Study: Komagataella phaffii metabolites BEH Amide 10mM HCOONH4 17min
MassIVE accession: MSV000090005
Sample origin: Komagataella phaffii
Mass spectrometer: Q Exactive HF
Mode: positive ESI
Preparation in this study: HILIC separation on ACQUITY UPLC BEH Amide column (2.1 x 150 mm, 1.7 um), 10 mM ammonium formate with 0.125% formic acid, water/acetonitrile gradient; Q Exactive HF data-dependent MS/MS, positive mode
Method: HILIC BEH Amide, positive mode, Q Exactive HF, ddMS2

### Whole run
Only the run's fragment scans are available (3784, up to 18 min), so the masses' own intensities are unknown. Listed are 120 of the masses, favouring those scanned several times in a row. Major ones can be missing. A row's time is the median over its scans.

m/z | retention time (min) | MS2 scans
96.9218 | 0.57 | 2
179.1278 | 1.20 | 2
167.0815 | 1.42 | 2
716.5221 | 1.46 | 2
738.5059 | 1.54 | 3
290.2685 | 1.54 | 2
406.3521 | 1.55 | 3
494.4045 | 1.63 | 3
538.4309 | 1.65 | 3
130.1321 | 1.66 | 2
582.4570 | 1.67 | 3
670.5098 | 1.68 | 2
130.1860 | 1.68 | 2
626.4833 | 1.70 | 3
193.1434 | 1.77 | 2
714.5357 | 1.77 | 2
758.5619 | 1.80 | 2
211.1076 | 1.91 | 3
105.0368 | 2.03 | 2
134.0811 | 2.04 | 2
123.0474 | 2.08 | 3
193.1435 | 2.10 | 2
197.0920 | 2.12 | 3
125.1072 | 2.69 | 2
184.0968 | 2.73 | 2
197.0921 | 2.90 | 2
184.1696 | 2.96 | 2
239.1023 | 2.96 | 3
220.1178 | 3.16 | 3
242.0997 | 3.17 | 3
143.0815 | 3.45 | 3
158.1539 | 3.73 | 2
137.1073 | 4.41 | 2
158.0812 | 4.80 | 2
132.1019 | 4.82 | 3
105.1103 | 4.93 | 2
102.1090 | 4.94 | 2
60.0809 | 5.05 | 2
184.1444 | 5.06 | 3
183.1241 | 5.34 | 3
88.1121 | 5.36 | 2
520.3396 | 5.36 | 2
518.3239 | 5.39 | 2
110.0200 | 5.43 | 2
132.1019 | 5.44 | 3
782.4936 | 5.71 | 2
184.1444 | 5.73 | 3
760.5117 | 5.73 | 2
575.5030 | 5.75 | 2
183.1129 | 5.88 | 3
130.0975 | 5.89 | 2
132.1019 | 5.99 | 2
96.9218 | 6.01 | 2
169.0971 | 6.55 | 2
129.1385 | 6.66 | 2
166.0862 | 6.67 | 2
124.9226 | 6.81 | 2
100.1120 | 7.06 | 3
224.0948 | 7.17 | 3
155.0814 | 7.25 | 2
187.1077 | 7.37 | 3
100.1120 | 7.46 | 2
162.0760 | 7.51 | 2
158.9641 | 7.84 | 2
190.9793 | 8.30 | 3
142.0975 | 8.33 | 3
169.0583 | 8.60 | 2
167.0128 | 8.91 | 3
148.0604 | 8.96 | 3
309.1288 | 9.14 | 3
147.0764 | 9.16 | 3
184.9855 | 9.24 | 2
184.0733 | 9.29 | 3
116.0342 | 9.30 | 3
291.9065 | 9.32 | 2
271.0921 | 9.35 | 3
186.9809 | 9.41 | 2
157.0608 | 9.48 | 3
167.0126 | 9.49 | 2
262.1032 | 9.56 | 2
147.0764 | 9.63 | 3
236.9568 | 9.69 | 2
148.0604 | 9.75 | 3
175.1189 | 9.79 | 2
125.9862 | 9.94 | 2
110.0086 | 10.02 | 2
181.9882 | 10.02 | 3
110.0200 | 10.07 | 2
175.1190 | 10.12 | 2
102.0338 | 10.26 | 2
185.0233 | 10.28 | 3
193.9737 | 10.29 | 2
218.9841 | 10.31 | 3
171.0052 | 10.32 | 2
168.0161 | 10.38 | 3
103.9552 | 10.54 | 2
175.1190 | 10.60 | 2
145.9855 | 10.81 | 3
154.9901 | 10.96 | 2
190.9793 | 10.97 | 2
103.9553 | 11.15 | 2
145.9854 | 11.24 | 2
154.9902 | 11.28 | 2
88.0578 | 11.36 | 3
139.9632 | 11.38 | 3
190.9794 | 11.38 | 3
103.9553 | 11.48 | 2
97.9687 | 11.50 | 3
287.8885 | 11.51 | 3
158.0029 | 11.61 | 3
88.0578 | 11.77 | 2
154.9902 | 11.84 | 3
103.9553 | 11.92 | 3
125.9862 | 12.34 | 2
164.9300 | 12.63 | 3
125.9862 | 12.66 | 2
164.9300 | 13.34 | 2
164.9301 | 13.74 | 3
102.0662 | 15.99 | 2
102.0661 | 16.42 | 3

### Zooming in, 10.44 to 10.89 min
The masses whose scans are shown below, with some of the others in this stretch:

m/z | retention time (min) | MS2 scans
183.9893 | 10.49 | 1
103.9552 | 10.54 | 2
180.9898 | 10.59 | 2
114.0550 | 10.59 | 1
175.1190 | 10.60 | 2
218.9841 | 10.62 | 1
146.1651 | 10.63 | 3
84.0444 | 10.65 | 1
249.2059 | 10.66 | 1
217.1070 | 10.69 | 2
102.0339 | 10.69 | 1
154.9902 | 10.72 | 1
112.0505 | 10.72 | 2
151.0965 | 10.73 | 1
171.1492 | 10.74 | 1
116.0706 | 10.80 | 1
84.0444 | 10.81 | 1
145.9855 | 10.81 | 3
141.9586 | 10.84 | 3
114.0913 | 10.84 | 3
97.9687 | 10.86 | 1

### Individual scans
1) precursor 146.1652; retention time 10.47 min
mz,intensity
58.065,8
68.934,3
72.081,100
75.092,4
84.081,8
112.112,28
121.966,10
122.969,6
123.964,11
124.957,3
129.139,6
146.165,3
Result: Neutral formula C7H19N3 ([M+H]+); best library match spermidine, SMILES NCCCCNCCCN. Regioisomers cannot be ruled out by MS2. (Organonitrogen compounds).
Fragment ions: m/z 146.165 C7H20N3+ precursor | m/z 129.139 C7H17N2+ (loss of NH3) | m/z 75.092 C3H11N2+ (loss of C4H9N) | m/z 72.081 C4H10N+ (piece *CCCCN) | m/z 58.065 C3H8N+ (loss of C4H12N2)

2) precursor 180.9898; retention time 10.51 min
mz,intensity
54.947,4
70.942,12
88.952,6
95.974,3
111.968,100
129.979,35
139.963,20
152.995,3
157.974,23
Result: Likely inorganic or metal-containing ion.

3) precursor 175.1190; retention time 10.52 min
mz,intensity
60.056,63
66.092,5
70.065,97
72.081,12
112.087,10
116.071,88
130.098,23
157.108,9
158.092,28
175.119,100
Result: Putatively Arginine (C6H14N4O2, [M+H]+): N=C(N)NCCCC(N)C(=O)O. (Organic acids and derivatives > Carboxylic acids and derivatives).
Fragment ions: m/z 175.119 C6H15N4O2+ precursor | m/z 158.092 C6H12N3O2+ (loss of NH3) | m/z 157.108 C6H13N4O+ (loss of H2O) | m/z 130.098 C5H12N3O+ (loss of CH3NO) | m/z 116.071 C5H10NO2+ (piece *CCCC(N)C(=O)O) | m/z 112.087 C5H10N3+ (loss of CH5NO2) | m/z 72.081 C4H10N+ (loss of C2H5N3O2) | m/z 70.065 C4H8N+ (loss of C2H7N3O2)

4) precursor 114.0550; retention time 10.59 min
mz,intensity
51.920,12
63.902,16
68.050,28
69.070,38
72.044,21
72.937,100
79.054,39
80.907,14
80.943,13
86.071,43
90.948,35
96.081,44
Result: Likely formula C5H7NO2 ([M+H]+, ion C5H8NO2+).

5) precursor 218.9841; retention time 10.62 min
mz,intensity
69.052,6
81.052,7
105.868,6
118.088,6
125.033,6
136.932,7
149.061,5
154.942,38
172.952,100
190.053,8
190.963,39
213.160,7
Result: Likely inorganic or metal-containing ion.

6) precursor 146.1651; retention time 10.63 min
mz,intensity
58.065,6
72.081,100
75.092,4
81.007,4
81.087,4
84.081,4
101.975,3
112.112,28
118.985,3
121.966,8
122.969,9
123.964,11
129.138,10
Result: Level 2: spermidine | C7H19N3 | [M+H]+ | NCCCCNCCCN Stereochemistry is not determined. Class: Organic nitrogen compounds / Organonitrogen compounds.
Fragment ions: m/z 129.138 C7H17N2+ (loss of NH3) | m/z 75.092 C3H11N2+ (loss of C4H9N) | m/z 72.081 C4H10N+ (piece *CCCCN) | m/z 58.065 C3H8N+ (loss of C4H12N2)

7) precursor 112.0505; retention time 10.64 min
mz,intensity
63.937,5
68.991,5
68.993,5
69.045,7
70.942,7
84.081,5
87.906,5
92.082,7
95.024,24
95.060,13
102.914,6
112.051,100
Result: [M+H]+ of C4H5N3O; best candidate, uncertain: Cytosine, N=c1ccnc(O)[nH]1.

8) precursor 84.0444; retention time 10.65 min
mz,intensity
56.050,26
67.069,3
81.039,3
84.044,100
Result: Likely formula C4H5NO ([M+H]+, ion C4H6NO+).
Fragment ions: m/z 84.044 C4H6NO+ precursor | m/z 56.050 C3H6N+ (loss of CO)
Possible structures for C4H5NO [M+H]+ (probability): 3-methylideneazetidin-2-one, C=C1CNC1=O: 0.08 | allyl isocyanate, C=CCN=C=O: 0.04 | 3-ethenylaziridin-2-one, C=CC1NC1=O: 0.03 | something else: 0.85

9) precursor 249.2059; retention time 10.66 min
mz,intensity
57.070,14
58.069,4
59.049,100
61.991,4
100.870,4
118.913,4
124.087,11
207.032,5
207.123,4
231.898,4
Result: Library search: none. Tentative formulas, best first: C13H29O4+, score 0.68. Top candidate: [M+H]+ of C13H28O4. If C13H29O4+: fragments: 59.049 C3H7O+, 57.070 C4H9+.

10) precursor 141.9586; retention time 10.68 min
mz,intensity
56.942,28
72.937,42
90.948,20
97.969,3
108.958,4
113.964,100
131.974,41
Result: Likely inorganic or metal-containing ion.

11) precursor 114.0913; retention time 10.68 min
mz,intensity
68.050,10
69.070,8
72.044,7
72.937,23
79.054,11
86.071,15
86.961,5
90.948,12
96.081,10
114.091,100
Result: Likely formula C6H11NO ([M+H]+, ion C6H12NO+).

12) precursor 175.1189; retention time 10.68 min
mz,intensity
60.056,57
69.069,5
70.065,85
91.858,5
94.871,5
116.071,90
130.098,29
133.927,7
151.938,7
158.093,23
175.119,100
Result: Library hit: Arginine; C6H14N4O2; [M+H]+; N=C(N)NCCCC(N)C(=O)O. Class: Carboxylic acids and derivatives.
Fragment ions: m/z 175.119 C6H15N4O2+ precursor | m/z 158.093 C6H12N3O2+ (loss of NH3) | m/z 130.098 C5H12N3O+ (loss of CH3NO) | m/z 116.071 C5H10NO2+ (piece *CCCC(N)C(=O)O) | m/z 70.065 C4H8N+ (loss of C2H7N3O2)

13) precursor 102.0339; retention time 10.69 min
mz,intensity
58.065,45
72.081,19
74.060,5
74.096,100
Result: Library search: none. No formula scored well.

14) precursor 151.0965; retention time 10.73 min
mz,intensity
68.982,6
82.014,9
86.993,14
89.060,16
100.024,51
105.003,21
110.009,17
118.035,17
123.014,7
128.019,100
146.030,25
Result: The ion is C6H15O4+. Much of the strong signal is not assigned to this ion.

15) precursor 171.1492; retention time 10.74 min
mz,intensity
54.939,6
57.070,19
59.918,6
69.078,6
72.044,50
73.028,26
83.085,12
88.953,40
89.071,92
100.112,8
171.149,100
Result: Likely formula C9H18N2O ([M+H]+, ion C9H19N2O+).
Fragment ions: m/z 171.149 C9H19N2O+ precursor | m/z 100.112 C6H14N+ (loss of C3H5NO) | m/z 89.071 C3H9N2O+ (loss of C6H10) | m/z 83.085 C6H11+ (loss of C3H8N2O) | m/z 72.044 C3H6NO+ (loss of C6H13N) | m/z 57.070 C4H9+ (loss of C5H10N2O)
Possible structures for C9H18N2O [M+H]+ (probability): 3-Cyclohexyl-1,1-dimethylurea, CN(C)C(=O)NC1CCCCC1: 0.35 | something else: 0.65

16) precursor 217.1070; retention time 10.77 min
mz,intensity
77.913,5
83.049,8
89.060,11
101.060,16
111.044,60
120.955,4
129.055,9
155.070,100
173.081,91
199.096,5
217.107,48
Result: Tentatively Lactone G (AA-DEG), O=C1CCCCC(=O)OCCOCCO1 or a related isomer (C10H16O5, [M+H]+).
Fragment ions: m/z 217.107 C10H17O5+ precursor | m/z 199.096 C10H15O4+ (loss of H2O) | m/z 173.081 C8H13O4+ (loss of C2H4O) | m/z 155.070 C8H11O3+ (loss of C2H6O2) | m/z 129.055 C6H9O3+ (loss of C4H8O2) | m/z 111.044 C6H7O2+ (loss of C4H10O3) | m/z 101.060 C5H9O2+ (loss of C5H8O3) | m/z 89.060 C4H9O2+ (loss of C6H8O3) | m/z 83.049 C5H7O+ (loss of C5H10O4)
Possible structures for C10H16O5 [M+H]+ (probability): Lactone G (AA-DEG), O=C1CCCCC(=O)OCCOCCO1: 0.34 | something else: 0.66

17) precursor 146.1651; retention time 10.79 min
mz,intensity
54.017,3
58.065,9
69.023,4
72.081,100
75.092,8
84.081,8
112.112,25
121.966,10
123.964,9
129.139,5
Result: Putatively spermidine (C7H19N3, [M+H]+): NCCCCNCCCN A positional isomer or stereoisomer could give the same spectrum. Class: Organic nitrogen compounds / Organonitrogen compounds.
Fragment ions: m/z 129.139 C7H17N2+ (loss of NH3) | m/z 75.092 C3H11N2+ (loss of C4H9N) | m/z 72.081 C4H10N+ (piece *CCCCN) | m/z 58.065 C3H8N+ (loss of C4H12N2)

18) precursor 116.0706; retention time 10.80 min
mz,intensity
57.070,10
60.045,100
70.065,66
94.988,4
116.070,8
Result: Likely formula C5H9NO2 ([M+H]+, ion C5H10NO2+).
Fragment ions: m/z 116.070 C5H10NO2+ precursor | m/z 70.065 C4H8N+ (loss of CH2O2) | m/z 60.045 C2H6NO+ (loss of C3H4O) | m/z 57.070 C4H9+ (loss of CHNO2)
Possible structures for C5H9NO2 [M+H]+ (probability): 2-(azetidin-1-yl)acetic acid, O=C(O)CN1CCC1: 0.14 | Proline, O=C(O)C1CCCN1: 0.05 | Allylglycine, C=CCC(N)C(=O)O: 0.03 | something else: 0.78

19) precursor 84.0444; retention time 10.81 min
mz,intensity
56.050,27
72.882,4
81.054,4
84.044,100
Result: Likely formula C4H5NO ([M+H]+, ion C4H6NO+).
Fragment ions: m/z 84.044 C4H6NO+ precursor | m/z 56.050 C3H6N+ (loss of CO)
Possible structures for C4H5NO [M+H]+ (probability): allyl isocyanate, C=CCN=C=O: 0.06 | 3-methylideneazetidin-2-one, C=C1CNC1=O: 0.04 | something else: 0.90

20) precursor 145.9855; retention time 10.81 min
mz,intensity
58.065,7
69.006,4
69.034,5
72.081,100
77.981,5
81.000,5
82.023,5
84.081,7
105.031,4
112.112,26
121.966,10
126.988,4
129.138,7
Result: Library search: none. No formula scored well.

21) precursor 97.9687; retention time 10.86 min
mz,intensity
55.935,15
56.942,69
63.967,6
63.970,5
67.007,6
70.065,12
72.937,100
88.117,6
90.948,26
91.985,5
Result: Likely inorganic or metal-containing ion.

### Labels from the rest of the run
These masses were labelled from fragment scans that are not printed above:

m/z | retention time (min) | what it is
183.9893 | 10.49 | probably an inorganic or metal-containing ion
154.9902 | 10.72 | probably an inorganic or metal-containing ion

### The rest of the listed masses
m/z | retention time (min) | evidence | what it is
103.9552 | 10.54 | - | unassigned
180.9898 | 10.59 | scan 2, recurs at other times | probably an inorganic or metal-containing ion (perhaps background, or a peak's tail)
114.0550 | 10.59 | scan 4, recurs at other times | probably C5H7NO2 [M+H]+ (perhaps background, or a peak's tail)
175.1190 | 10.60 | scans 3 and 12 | putatively Arginine, C6H14N4O2 [M+H]+
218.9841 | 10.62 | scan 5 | probably an inorganic or metal-containing ion
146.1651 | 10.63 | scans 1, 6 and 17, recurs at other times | putatively spermidine, C7H19N3 [M+H]+ (perhaps background, or a peak's tail)
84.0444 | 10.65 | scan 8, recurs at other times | probably C4H5NO [M+H]+ (perhaps background, or a peak's tail)
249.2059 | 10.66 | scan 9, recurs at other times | unassigned (perhaps background, or a peak's tail)
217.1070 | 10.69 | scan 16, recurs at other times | tentatively Lactone G (AA-DEG) or an isomer, C10H16O5 [M+H]+, usually a lab contaminant (perhaps background, or a peak's tail)
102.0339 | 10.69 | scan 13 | unassigned
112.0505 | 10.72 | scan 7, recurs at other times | tentatively Cytosine, C4H5N3O [M+H]+ (perhaps background, or a peak's tail)
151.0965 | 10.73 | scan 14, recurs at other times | probably C6H15O4+ (the spectrum may be mixed) (perhaps background, or a peak's tail)
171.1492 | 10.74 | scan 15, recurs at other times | probably C9H18N2O [M+H]+ (perhaps background, or a peak's tail)
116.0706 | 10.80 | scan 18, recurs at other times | probably C5H9NO2 [M+H]+ (perhaps background, or a peak's tail)
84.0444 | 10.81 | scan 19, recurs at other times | probably C4H5NO [M+H]+ (perhaps background, or a peak's tail)
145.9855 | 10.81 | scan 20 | unassigned
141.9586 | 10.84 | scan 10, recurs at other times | probably an inorganic or metal-containing ion (perhaps background, or a peak's tail)
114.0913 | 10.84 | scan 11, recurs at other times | probably C6H11NO [M+H]+ (perhaps background, or a peak's tail)
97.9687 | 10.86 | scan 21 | probably an inorganic or metal-containing ion